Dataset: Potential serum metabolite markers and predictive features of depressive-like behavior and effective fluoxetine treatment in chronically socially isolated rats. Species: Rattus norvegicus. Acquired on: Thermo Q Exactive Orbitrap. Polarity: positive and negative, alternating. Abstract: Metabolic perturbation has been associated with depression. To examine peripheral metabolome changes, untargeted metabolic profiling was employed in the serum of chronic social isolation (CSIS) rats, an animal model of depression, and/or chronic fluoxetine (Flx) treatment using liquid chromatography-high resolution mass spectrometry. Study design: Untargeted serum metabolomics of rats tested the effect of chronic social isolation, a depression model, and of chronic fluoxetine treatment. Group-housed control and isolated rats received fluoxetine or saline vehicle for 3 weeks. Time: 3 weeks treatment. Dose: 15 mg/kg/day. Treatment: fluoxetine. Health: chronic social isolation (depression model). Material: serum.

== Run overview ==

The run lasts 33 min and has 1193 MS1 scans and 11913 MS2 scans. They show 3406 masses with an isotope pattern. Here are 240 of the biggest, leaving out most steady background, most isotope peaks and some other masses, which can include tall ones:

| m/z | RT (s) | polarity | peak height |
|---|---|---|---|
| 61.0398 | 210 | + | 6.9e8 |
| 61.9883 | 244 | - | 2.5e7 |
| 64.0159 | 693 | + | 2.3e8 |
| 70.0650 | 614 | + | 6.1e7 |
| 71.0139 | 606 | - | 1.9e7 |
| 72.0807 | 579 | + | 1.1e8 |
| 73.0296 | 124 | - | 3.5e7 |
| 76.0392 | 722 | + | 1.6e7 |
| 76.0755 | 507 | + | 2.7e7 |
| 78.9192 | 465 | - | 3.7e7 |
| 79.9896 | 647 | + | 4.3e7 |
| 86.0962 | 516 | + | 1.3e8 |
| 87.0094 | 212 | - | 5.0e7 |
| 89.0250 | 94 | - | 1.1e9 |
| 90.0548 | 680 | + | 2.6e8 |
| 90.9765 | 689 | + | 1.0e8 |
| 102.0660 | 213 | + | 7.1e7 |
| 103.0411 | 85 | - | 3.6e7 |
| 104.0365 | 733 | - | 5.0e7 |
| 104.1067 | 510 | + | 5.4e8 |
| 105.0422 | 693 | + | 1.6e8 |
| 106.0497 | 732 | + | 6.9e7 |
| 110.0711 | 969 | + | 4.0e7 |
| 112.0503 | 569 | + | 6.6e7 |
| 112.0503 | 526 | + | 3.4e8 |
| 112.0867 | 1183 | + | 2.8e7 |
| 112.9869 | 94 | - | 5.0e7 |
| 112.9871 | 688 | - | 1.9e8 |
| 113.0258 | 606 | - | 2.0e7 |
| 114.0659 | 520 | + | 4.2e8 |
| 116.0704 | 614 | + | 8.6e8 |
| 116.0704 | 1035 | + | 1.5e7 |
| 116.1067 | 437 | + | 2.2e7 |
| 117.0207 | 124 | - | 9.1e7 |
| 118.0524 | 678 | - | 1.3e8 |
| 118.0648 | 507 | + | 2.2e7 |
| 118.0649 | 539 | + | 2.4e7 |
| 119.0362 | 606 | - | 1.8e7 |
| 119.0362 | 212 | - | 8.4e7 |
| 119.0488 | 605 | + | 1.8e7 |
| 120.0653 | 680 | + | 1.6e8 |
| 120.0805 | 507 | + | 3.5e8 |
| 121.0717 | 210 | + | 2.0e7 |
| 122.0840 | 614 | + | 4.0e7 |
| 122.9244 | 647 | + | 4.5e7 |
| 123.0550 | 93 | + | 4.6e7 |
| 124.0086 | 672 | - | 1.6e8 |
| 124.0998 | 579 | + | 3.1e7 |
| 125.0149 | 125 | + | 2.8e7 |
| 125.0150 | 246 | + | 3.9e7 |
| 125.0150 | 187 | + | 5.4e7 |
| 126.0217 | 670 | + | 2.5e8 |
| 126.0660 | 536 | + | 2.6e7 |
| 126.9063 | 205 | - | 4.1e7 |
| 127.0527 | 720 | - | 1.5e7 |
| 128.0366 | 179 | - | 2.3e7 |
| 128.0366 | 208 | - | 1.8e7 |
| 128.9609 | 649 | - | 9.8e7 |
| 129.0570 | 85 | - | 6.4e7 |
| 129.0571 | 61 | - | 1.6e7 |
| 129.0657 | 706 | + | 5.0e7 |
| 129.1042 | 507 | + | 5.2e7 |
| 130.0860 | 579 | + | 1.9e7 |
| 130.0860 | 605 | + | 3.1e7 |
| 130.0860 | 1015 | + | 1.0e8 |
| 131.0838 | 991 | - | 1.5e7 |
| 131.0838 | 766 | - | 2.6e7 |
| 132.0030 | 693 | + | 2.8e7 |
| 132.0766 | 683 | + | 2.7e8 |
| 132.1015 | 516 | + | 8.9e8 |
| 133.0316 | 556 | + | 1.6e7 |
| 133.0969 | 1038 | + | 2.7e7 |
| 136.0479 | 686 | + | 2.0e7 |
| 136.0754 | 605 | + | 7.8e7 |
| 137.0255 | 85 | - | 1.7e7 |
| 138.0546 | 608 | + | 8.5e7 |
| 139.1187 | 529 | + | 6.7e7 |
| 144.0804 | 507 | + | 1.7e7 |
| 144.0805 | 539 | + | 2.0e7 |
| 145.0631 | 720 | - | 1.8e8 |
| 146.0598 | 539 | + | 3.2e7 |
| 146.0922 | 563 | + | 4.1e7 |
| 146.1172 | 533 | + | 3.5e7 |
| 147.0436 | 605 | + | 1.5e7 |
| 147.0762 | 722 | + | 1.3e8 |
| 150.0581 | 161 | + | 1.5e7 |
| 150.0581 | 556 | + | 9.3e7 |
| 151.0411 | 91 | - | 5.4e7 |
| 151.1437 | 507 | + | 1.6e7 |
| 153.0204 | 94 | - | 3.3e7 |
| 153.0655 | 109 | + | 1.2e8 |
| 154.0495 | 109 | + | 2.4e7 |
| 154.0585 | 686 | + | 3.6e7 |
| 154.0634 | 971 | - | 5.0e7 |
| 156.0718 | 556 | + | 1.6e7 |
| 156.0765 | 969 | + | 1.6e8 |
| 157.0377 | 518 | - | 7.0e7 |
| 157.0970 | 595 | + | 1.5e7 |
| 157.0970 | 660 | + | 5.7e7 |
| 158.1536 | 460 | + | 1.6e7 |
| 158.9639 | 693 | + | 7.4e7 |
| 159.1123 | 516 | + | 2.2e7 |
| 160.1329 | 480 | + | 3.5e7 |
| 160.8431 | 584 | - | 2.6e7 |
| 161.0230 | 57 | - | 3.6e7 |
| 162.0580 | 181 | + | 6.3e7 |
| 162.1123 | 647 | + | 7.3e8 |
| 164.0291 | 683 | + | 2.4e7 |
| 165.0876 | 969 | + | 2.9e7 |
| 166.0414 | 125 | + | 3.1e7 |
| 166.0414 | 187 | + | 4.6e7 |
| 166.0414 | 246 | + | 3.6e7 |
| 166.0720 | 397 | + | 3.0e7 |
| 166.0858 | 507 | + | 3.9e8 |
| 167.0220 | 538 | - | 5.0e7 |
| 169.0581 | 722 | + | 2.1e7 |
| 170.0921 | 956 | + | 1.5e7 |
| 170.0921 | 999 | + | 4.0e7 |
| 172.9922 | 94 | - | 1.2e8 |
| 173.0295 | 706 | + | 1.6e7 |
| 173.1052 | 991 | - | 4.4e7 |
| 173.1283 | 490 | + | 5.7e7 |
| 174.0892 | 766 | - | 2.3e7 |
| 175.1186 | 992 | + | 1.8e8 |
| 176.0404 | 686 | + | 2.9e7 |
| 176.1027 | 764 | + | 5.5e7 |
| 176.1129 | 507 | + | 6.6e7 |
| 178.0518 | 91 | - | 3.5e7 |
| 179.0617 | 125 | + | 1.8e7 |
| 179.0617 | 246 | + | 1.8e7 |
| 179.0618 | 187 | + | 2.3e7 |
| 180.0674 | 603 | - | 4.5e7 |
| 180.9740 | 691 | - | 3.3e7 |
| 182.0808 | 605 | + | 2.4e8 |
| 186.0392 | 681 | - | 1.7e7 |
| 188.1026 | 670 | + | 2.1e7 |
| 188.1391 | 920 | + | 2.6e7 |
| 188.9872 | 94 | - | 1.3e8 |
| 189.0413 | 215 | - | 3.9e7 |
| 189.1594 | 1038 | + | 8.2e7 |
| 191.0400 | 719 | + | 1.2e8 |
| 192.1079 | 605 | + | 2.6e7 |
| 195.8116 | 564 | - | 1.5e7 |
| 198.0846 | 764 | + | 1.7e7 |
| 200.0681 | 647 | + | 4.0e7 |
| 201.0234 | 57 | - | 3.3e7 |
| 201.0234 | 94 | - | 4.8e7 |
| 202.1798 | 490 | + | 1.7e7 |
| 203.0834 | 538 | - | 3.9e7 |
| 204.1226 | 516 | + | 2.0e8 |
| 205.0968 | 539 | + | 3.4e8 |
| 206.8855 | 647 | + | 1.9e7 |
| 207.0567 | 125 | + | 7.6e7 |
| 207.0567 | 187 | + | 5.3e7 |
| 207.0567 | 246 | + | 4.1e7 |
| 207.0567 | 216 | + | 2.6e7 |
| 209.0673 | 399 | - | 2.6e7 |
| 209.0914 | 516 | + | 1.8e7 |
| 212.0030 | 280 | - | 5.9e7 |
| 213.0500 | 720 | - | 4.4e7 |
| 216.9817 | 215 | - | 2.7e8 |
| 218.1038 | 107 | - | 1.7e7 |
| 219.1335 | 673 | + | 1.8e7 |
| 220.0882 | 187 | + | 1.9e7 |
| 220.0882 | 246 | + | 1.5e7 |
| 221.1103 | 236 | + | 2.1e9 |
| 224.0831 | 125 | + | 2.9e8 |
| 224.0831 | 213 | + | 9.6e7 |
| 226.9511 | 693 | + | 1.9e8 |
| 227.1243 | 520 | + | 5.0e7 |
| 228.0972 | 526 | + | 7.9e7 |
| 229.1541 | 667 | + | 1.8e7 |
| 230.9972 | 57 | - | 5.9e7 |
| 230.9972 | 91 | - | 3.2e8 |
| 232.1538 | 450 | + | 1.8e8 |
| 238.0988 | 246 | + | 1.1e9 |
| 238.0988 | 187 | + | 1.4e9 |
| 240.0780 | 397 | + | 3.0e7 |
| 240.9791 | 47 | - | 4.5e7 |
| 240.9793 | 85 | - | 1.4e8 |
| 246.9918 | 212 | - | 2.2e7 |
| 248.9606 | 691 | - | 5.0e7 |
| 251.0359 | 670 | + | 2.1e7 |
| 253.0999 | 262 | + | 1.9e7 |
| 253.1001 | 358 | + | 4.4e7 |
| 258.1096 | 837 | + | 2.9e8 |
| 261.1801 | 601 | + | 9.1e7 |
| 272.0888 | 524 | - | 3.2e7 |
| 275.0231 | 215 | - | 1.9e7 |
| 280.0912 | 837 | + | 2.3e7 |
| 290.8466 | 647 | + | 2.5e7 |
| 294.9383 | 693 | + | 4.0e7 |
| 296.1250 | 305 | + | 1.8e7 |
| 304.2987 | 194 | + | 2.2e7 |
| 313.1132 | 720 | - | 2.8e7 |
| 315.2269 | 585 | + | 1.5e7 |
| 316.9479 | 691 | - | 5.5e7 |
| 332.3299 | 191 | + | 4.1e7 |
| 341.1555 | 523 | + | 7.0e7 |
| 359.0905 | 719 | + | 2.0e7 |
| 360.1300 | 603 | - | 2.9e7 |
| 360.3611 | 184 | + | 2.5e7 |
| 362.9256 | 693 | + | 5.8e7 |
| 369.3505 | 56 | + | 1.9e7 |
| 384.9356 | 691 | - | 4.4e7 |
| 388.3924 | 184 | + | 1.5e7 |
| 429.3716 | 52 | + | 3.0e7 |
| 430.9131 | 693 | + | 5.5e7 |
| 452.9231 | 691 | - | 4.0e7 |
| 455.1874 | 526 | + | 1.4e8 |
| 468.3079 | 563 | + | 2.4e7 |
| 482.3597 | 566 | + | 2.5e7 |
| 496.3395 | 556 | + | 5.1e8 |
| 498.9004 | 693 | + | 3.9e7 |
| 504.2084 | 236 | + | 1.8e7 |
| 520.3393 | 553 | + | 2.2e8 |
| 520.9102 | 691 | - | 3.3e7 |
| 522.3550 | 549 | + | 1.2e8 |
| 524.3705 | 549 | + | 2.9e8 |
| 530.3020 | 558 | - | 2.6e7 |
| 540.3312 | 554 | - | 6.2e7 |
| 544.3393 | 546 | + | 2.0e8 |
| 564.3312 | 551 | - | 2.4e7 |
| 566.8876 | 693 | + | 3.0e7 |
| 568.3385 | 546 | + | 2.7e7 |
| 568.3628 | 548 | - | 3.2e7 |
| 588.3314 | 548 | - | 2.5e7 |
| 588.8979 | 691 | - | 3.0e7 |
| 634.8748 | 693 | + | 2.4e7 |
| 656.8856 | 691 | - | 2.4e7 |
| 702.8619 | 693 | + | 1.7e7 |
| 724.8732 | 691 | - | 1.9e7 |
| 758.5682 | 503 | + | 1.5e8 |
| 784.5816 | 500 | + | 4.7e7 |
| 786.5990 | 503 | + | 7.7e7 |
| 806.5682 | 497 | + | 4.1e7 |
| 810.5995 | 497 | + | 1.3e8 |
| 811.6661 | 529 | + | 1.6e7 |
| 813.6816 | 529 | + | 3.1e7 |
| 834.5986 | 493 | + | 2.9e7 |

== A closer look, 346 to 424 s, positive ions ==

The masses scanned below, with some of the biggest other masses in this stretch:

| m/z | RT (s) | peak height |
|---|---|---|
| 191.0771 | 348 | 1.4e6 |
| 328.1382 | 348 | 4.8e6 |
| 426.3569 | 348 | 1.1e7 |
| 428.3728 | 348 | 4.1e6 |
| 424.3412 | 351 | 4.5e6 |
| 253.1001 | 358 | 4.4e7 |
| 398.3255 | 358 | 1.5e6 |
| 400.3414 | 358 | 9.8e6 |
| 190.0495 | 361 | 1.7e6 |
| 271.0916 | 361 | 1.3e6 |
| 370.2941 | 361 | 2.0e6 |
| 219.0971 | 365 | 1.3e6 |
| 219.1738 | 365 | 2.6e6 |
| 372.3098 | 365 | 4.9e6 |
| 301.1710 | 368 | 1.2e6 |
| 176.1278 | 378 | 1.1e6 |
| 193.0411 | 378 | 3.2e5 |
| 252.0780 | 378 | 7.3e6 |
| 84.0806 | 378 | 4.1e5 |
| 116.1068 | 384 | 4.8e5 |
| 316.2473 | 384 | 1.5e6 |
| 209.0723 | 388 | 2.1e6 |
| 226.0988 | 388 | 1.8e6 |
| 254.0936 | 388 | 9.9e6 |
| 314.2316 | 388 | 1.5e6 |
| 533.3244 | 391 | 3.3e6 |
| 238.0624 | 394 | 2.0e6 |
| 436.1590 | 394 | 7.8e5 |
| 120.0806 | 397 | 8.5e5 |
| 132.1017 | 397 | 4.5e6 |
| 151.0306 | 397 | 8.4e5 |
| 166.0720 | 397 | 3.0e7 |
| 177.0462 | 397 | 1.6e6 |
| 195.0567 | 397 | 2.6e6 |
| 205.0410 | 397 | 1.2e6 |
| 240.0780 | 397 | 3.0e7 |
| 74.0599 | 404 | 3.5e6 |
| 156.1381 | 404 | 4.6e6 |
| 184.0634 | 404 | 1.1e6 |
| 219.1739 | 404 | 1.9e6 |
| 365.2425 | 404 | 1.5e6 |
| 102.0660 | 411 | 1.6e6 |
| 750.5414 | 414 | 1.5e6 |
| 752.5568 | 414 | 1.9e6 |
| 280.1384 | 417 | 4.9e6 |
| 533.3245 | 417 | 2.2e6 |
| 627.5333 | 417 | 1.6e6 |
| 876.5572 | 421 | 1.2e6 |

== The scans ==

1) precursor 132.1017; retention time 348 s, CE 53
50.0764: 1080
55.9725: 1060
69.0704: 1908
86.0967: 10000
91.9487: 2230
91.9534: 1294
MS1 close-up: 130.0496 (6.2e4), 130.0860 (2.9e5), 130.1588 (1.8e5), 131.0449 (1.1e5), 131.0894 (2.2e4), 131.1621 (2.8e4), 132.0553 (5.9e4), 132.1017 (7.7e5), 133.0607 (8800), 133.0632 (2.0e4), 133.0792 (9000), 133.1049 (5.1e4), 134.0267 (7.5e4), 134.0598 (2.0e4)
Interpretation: Likely formula C6H13NO2 ([M+H]+, ion C6H14NO2+). Likely class: Carboxylic acids and derivatives.
Peak assignments: 69.0704 C5H9+ loss of CH5NO2; 86.0967 C5H12N+ loss of CH2O2
Structure candidates for C6H13NO2 [M+H]+, most likely first: Isoleucine, CCC(C)C(N)C(=O)O: 0.08; Leucine, CC(C)CC(N)C(=O)O: 0.08; Norleucine, CCCCC(N)C(=O)O: 0.07; something else: 0.77

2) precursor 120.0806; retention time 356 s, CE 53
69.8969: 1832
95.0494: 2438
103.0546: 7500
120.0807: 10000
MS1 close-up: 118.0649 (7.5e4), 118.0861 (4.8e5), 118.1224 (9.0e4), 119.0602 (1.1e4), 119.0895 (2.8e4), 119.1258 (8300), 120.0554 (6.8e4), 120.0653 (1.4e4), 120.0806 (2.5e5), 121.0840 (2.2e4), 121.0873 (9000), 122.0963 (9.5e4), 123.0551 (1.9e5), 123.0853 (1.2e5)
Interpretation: Ion formula C8H10N+; adduct and structure open. Possibly formed in the source.
Peak assignments: 103.0546 C8H7+ loss of NH3; 120.0807 C8H10N+ precursor

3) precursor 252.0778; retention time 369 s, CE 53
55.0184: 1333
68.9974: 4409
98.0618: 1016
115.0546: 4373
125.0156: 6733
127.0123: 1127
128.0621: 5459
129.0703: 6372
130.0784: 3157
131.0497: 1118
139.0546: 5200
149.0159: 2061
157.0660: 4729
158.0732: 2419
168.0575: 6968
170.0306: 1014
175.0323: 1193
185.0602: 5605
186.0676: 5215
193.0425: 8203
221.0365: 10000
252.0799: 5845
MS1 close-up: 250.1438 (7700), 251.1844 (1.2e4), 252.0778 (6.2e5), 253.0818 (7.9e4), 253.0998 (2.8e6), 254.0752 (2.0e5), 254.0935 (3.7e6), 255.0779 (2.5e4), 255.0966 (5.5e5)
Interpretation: Likely formula C13H14ClNO2 ([M+H]+, ion C13H15ClNO2+).
Peak assignments: 55.0184 C3H3O+; 68.9974 C3HO2+; 115.0546 C9H7+; 125.0156 C7H6Cl+; 128.0621 C10H8+•; 129.0703 C10H9+; 130.0784 C10H10+•; 131.0497 C9H7O+; 139.0546 C11H7+; 149.0159 C9H6Cl+; 157.0660 C11H9O+ loss of C2H6ClNO; 168.0575 C9H11ClN+ loss of C4H4O2; 175.0323 C11H8Cl+ loss of C2H7NO2; 185.0602 C9H12ClNO+•; 186.0676 C9H13ClNO+ loss of C4H2O; 193.0425 C11H10ClO+ loss of C2H5NO; 221.0365 C12H10ClO2+ loss of CH5N; 252.0799 C13H15ClNO2+ precursor

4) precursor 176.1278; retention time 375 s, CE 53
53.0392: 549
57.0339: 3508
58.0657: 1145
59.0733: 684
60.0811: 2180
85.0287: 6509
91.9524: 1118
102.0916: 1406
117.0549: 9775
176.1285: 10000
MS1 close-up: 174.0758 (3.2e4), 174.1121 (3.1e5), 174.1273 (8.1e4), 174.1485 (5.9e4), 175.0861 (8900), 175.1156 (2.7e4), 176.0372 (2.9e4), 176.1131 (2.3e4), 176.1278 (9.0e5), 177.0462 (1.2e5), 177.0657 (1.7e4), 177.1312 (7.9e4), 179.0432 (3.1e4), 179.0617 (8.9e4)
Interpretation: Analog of Carnitine (C[N+](C)(C)CC(O)CC(=O)[O-]); mass difference +14.0157, +CH2. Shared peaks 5, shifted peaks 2. Formula C8H17NO3, [M+H]+. Probably one more CH2 (methylated form or homolog); the site is not known. The formula is firmer than the structure.
Peak assignments: 57.0339 C3H5O+; 58.0657 C3H8N+; 60.0811 C3H10N+; 85.0287 C4H5O2+; 102.0916 C5H12NO+ loss of C3H6O2; 117.0549 C5H9O3+ loss of C3H9N; 176.1285 C8H18NO3+ precursor

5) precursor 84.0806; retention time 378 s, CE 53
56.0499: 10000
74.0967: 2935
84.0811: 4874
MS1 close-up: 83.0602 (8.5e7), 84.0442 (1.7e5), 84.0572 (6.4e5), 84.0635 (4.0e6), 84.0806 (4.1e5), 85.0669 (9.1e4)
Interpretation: Ion formula C5H10N+; adduct and structure open.
Peak assignments: 56.0499 C3H6N+ loss of C2H4; 84.0811 C5H10N+ precursor
Structure candidates for C5H11NO [M+H-H2O]+, most likely first: N-Butylformamide, CCCCNC=O: 0.17; Diethylformamide, CCN(C=O)CC: 0.03; something else: 0.80

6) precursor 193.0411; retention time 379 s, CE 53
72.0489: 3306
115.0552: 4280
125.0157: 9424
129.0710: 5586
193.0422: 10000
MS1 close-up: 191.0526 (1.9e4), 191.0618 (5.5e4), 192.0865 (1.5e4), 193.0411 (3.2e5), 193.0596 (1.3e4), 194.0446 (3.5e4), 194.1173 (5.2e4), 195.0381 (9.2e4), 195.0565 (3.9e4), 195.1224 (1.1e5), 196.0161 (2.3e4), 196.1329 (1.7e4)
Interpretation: Ion formula C11H10ClO+; adduct and structure open.
Peak assignments: 115.0552 C9H7+ loss of C2H3ClO; 125.0157 C7H6Cl+ loss of C4H4O; 129.0710 C10H9+ loss of CHClO; 193.0422 C11H10ClO+ precursor
Structure candidates for C11H9ClO [M+H]+, most likely first: 4-(2-chlorophenyl)cyclopent-2-en-1-one, O=C1C=CC(c2ccccc2Cl)C1: 0.07; 5-chloro-2-methylidene-3,4-dihydronaphthalen-1-one, C=C1CCc2c(Cl)cccc2C1=O: 0.04; something else: 0.89

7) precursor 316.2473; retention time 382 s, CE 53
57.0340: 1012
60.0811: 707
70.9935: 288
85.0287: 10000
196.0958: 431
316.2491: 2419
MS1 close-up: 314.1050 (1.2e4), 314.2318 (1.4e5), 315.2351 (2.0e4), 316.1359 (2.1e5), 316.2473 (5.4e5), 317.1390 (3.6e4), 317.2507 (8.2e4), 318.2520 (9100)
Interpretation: Ion formula C17H34NO4+; adduct and structure open. Likely class: Fatty Acyls.
Peak assignments: 57.0340 C3H5O+; 60.0811 C3H10N+; 85.0287 C4H5O2+; 316.2491 C17H34NO4+ precursor

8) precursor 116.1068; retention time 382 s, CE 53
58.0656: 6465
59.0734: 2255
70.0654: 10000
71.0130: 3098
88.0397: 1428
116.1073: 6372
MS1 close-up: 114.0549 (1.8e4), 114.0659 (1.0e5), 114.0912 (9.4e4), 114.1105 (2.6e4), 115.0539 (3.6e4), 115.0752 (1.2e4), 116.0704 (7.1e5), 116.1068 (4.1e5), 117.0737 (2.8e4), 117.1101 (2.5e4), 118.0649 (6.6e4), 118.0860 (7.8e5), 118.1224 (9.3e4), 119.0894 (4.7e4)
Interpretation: Ion formula C6H14NO+; adduct and structure open.
Peak assignments: 58.0656 C3H8N+ loss of C3H6O; 70.0654 C4H8N+ loss of C2H6O; 116.1073 C6H14NO+ precursor
Structure candidates for C6H14NO [M]+, most likely first: Acetonyltrimethylammonium, CC(=O)C[N+](C)(C)C: 0.34; something else: 0.66

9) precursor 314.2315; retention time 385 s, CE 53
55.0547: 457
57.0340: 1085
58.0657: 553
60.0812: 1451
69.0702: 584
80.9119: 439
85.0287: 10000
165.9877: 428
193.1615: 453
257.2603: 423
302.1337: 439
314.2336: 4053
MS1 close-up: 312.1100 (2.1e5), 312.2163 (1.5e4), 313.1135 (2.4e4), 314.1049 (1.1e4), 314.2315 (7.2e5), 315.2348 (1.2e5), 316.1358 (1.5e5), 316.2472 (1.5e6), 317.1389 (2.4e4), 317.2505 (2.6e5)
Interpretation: Ion formula C17H32NO4+; adduct and structure open. Likely class: Fatty Acyls.
Peak assignments: 55.0547 C4H7+; 57.0340 C3H5O+; 58.0657 C3H8N+; 60.0812 C3H10N+; 69.0702 C5H9+; 85.0287 C4H5O2+; 314.2336 C17H32NO4+ precursor

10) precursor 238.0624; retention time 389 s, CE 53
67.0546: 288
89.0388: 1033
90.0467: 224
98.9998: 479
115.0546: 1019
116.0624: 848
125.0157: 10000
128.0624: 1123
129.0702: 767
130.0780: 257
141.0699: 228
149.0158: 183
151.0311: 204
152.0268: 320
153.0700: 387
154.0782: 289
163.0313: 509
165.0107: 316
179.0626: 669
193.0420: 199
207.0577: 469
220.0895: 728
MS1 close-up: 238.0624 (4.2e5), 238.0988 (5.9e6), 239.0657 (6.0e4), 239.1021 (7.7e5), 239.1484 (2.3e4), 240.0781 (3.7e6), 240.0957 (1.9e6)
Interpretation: Ion formula C12H13ClNO2+; adduct and structure open. Likely class: Benzene and substituted derivatives.
Peak assignments: 89.0388 C7H5+; 98.9998 C5H4Cl+; 115.0546 C9H7+; 125.0157 C7H6Cl+; 128.0624 C10H8+•; 129.0702 C10H9+; 163.0313 C10H8Cl+ loss of C2H5NO2; 179.0626 C11H12Cl+ loss of CHNO2

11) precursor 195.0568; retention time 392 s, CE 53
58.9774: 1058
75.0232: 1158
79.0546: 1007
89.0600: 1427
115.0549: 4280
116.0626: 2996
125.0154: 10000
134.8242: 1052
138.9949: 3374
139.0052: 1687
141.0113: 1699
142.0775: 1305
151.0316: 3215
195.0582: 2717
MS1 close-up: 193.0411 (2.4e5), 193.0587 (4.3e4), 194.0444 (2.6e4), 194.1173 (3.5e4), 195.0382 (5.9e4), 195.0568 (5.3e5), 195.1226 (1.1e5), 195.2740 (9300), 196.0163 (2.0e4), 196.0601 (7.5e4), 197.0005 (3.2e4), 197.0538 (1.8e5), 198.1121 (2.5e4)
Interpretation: Ion formula C11H12ClO+; adduct and structure open.
Peak assignments: 79.0546 C6H7+; 115.0549 C9H7+ loss of C2H5ClO; 116.0626 C9H8+•; 125.0154 C7H6Cl+ loss of C4H6O; 138.9949 C7H4ClO+ loss of C4H8; 141.0113 C7H6ClO+ loss of C4H6; 142.0775 C11H10+•; 151.0316 C9H8Cl+ loss of C2H4O; 195.0582 C11H12ClO+ precursor

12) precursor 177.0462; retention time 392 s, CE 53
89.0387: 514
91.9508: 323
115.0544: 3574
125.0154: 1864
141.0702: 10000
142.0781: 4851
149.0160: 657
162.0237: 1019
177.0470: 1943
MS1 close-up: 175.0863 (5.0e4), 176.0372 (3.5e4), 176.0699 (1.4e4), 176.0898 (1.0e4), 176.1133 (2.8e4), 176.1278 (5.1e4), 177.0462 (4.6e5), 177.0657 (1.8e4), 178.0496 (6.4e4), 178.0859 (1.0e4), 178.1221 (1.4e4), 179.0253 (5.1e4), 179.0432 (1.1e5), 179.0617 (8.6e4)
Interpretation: Ion formula C11H10Cl+; adduct and structure open. Possibly formed in the source.
Peak assignments: 89.0387 C7H5+ loss of C4H5Cl; 115.0544 C9H7+ loss of C2H3Cl; 125.0154 C7H6Cl+ loss of C4H4; 141.0702 C11H9+ loss of HCl; 142.0781 C11H10+•; 149.0160 C9H6Cl+ loss of C2H4; 162.0237 C10H7Cl+•; 177.0470 C11H10Cl+ precursor

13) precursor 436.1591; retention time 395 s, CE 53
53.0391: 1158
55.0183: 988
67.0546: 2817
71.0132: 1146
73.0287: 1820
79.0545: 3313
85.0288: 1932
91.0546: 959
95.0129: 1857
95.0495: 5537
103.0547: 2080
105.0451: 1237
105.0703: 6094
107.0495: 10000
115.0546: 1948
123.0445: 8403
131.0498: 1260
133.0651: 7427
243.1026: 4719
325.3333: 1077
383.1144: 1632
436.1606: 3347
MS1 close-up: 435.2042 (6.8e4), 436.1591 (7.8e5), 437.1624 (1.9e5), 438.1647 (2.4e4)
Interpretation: Likely formula C21H22O9 ([M+NH4]+, ion C21H26NO9+). Likely class: Isoflavonoids.
Peak assignments: 53.0391 C4H5+; 55.0183 C3H3O+; 67.0546 C5H7+; 71.0132 C3H3O2+; 73.0287 C3H5O2+; 79.0545 C6H7+; 85.0288 C4H5O2+; 91.0546 C7H7+; 95.0129 C5H3O2+; 95.0495 C6H7O+; 103.0547 C8H7+; 105.0703 C8H9+; 107.0495 C7H7O+; 115.0546 C9H7+; 123.0445 C7H7O2+; 131.0498 C9H7O+; 133.0651 C9H9O+; 243.1026 C15H15O3+; 383.1144 C21H19O7+ loss of 2 H2O + NH3; 436.1606 C21H26NO9+ precursor
Structure candidates for C21H22O9 [M+NH4]+, most likely first: Equol 7-O-glucuronide, O=C(O)C1OC(Oc2ccc3c(c2)OCC(c2ccc(O)cc2)C3)C(O)C(O)C1O: 0.33; Equol 4'-O-glucuronide, O=C(O)C1OC(Oc2ccc(C3COc4cc(O)ccc4C3)cc2)C(O)C(O)C1O: 0.06; something else: 0.61

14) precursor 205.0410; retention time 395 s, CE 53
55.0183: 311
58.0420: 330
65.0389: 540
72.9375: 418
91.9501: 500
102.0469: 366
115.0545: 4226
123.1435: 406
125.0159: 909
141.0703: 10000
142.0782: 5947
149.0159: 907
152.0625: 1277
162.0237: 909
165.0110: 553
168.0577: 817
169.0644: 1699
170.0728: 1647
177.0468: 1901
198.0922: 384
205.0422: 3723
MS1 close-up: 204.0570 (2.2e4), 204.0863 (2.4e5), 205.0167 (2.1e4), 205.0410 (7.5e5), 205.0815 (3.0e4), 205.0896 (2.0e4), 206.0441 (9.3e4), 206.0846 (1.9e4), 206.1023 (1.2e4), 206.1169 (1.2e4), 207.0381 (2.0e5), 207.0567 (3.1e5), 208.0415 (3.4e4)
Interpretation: Ion formula C12H10ClO+; adduct and structure open. Possibly formed in the source.
Peak assignments: 65.0389 C5H5+; 115.0545 C9H7+ loss of C3H3ClO; 125.0159 C7H6Cl+ loss of C5H4O; 141.0703 C11H9+ loss of CHClO; 142.0782 C11H10+•; 149.0159 C9H6Cl+ loss of C3H4O; 152.0625 C12H8+•; 165.0110 C9H6ClO+ loss of C3H4; 169.0644 C12H9O+ loss of HCl; 170.0728 C12H10O+•; 177.0468 C11H10Cl+ loss of CO; 205.0422 C12H10ClO+ precursor

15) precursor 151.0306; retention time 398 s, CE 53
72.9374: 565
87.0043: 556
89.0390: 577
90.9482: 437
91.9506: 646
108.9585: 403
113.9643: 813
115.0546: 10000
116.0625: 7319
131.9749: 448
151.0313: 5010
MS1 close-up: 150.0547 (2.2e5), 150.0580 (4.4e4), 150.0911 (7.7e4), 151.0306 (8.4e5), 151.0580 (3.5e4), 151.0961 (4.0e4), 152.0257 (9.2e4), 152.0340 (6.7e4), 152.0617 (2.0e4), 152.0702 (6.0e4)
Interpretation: Ion formula C9H8Cl+; adduct and structure open.
Peak assignments: 89.0390 C7H5+ loss of C2H3Cl; 115.0546 C9H7+ loss of HCl; 116.0625 C9H8+•; 151.0313 C9H8Cl+ precursor

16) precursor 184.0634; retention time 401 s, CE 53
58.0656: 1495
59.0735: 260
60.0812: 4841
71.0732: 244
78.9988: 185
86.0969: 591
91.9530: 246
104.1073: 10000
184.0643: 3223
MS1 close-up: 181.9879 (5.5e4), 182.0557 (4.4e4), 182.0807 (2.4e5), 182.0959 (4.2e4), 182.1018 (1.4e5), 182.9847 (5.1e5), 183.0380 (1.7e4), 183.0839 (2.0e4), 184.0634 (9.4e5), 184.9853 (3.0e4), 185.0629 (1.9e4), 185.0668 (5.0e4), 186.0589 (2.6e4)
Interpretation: Ion formula C5H14NO4S+; adduct and structure open. Likely class: Organic sulfuric acids and derivatives.
Peak assignments: 58.0656 C3H8N+; 60.0812 C3H10N+; 86.0969 C5H12N+ loss of H2O4S; 104.1073 C5H14NO+ loss of SO3; 184.0643 C5H14NO4S+ precursor

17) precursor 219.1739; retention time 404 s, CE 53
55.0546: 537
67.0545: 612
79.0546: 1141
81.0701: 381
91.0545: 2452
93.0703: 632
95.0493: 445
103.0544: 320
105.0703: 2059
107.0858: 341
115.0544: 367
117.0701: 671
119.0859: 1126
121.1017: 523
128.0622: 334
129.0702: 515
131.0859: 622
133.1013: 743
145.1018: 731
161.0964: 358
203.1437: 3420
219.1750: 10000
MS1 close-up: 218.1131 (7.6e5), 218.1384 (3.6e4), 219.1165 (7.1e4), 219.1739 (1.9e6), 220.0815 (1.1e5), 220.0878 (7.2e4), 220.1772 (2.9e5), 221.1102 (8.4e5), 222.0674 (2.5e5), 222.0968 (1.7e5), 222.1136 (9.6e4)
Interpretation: Ion formula C15H23O+; adduct and structure open.
Peak assignments: 55.0546 C4H7+; 67.0545 C5H7+; 79.0546 C6H7+; 81.0701 C6H9+; 91.0545 C7H7+; 93.0703 C7H9+; 95.0493 C6H7O+; 103.0544 C8H7+; 105.0703 C8H9+; 107.0858 C8H11+; 115.0544 C9H7+; 117.0701 C9H9+; 119.0859 C9H11+; 121.1017 C9H13+ loss of C6H10O; 131.0859 C10H11+ loss of C5H12O; 133.1013 C10H13+ loss of C5H10O; 145.1018 C11H13+ loss of C4H10O; 161.0964 C11H13O+ loss of C4H10; 203.1437 C14H19O+ loss of CH4; 219.1750 C15H23O+ precursor

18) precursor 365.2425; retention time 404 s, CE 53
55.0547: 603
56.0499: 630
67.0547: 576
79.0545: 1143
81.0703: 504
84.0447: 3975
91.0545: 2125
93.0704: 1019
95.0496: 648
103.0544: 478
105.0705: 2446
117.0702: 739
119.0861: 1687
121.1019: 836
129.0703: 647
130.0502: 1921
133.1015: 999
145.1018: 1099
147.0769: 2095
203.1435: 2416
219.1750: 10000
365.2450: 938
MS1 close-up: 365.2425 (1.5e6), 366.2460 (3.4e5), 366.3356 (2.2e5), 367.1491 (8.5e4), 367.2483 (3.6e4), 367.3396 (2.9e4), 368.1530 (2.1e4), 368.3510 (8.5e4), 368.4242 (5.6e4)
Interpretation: Likely formula C20H32N2O4 ([M+H]+, ion C20H33N2O4+). Likely class: Carboxylic acids and derivatives.
Peak assignments: 55.0547 C4H7+; 56.0499 C3H6N+; 67.0547 C5H7+; 79.0545 C6H7+; 81.0703 C6H9+; 84.0447 C4H6NO+; 91.0545 C7H7+; 93.0704 C7H9+; 95.0496 C6H7O+; 103.0544 C8H7+; 105.0705 C8H9+; 117.0702 C9H9+; 119.0861 C9H11+; 121.1019 C9H13+; 129.0703 C10H9+; 130.0502 C5H8NO3+; 133.1015 C10H13+; 145.1018 C11H13+; 147.0769 C5H11N2O3+; 203.1435 C14H19O+; 219.1750 C15H23O+; 365.2450 C20H33N2O4+ precursor
Structure candidates for C20H32N2O4 [M+H]+, most likely first: CC(C)(C)c1cc(CNC(CCC(N)=O)C(=O)O)cc(C(C)(C)C)c1O (in silico): 0.09; CC(C)(C)c1cc(CNC(=O)CCC(N)C(=O)O)cc(C(C)(C)C)c1O (in silico): 0.05; something else: 0.86

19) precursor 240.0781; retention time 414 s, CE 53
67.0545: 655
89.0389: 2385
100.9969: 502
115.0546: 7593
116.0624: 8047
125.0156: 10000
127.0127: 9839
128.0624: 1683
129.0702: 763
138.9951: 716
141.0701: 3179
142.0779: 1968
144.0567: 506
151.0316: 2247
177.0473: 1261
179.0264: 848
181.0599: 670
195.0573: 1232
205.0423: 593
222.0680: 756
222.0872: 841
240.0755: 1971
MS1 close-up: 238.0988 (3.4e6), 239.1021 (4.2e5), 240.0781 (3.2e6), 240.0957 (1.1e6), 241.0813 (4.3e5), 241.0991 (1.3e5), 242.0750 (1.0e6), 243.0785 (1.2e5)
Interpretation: Ion formula C12H15ClNO2+; adduct and structure open. Likely class: Benzene and substituted derivatives.
Peak assignments: 67.0545 C5H7+; 89.0389 C7H5+; 115.0546 C9H7+; 116.0624 C9H8+•; 125.0156 C7H6Cl+; 128.0624 C10H8+•; 129.0702 C10H9+; 138.9951 C7H4ClO+; 141.0701 C11H9+; 142.0779 C11H10+•; 151.0316 C9H8Cl+ loss of C3H7NO2; 177.0473 C11H10Cl+ loss of CH5NO2; 179.0264 C10H8ClO+ loss of C2H7NO; 195.0573 C11H12ClO+ loss of CH3NO; 205.0423 C12H10ClO+ loss of H2O + NH3; 222.0680 C12H13ClNO+ loss of H2O

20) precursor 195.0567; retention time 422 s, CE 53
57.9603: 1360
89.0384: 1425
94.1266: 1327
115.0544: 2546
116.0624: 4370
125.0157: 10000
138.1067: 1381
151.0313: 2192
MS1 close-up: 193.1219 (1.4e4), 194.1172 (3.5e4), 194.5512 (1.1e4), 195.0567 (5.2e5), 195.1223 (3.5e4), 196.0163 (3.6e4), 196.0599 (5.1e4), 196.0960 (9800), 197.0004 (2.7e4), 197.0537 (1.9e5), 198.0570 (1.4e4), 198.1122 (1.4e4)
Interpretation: Comes out with scan 19, which has this ion among its fragments, so it may be a piece broken off in the ion source. Without that clue: Ion formula C11H12ClO+; adduct and structure open.
Peak assignments: 89.0384 C7H5+; 115.0544 C9H7+ loss of C2H5ClO; 116.0624 C9H8+•; 125.0157 C7H6Cl+ loss of C4H6O; 151.0313 C9H8Cl+ loss of C2H4O
Structure candidates for C11H13ClO2 [M+H-H2O]+, most likely first: 2-(4-chlorophenyl)oxan-2-ol, OC1(c2ccc(Cl)cc2)CCCCO1: 0.32; 5-(4-chlorophenyl)pentanoic acid, O=C(O)CCCCc1ccc(Cl)cc1: 0.03; something else: 0.65

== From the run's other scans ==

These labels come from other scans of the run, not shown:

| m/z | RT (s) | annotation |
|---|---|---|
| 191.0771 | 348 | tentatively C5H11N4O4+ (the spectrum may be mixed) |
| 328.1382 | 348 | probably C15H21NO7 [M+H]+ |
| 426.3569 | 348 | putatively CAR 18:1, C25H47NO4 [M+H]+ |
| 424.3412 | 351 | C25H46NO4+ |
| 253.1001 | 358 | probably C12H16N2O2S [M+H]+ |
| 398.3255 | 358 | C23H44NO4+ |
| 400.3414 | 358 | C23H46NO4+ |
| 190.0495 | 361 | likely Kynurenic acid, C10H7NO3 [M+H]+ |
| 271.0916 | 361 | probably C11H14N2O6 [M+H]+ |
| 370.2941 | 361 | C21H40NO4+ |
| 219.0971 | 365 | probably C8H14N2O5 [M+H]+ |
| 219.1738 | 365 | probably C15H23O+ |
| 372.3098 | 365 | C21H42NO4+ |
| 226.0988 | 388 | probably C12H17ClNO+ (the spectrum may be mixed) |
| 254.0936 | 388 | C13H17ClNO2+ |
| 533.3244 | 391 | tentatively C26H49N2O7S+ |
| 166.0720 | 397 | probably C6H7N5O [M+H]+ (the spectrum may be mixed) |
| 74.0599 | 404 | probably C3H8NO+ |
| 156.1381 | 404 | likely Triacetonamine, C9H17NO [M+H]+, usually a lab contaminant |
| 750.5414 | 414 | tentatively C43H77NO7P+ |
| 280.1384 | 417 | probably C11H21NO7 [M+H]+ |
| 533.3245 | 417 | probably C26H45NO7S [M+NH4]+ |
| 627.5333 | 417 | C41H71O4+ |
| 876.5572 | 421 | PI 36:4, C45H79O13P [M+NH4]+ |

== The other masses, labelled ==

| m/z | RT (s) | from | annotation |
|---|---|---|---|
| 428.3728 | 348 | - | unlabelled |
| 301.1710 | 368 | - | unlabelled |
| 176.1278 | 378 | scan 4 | probably C8H17NO3 [M+H]+ |
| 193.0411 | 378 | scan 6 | C11H10ClO+ |
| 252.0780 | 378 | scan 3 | probably C13H14ClNO2 [M+H]+ |
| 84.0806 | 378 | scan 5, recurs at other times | C5H10N+ (perhaps background, or a peak's tail) |
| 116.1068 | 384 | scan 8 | C6H14NO+ |
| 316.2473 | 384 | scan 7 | C17H34NO4+ |
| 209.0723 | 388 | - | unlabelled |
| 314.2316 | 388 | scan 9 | C17H32NO4+ |
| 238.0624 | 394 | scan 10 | C12H13ClNO2+ |
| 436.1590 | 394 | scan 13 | probably C21H22O9 [M+NH4]+ |
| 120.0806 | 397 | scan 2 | C8H10N+ |
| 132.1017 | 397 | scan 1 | probably C6H13NO2 [M+H]+ |
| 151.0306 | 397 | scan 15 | C9H8Cl+ |
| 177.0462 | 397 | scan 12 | C11H10Cl+ |
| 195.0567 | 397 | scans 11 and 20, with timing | C11H12ClO+, probably an in-source fragment of the molecule that gives 240.0780 (C12H15ClNO2+) |
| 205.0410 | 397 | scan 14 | C12H10ClO+ |
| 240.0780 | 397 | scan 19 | C12H15ClNO2+ |
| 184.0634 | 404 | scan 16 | C5H14NO4S+ |
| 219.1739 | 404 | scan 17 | C15H23O+ |
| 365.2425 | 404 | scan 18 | probably C20H32N2O4 [M+H]+ |
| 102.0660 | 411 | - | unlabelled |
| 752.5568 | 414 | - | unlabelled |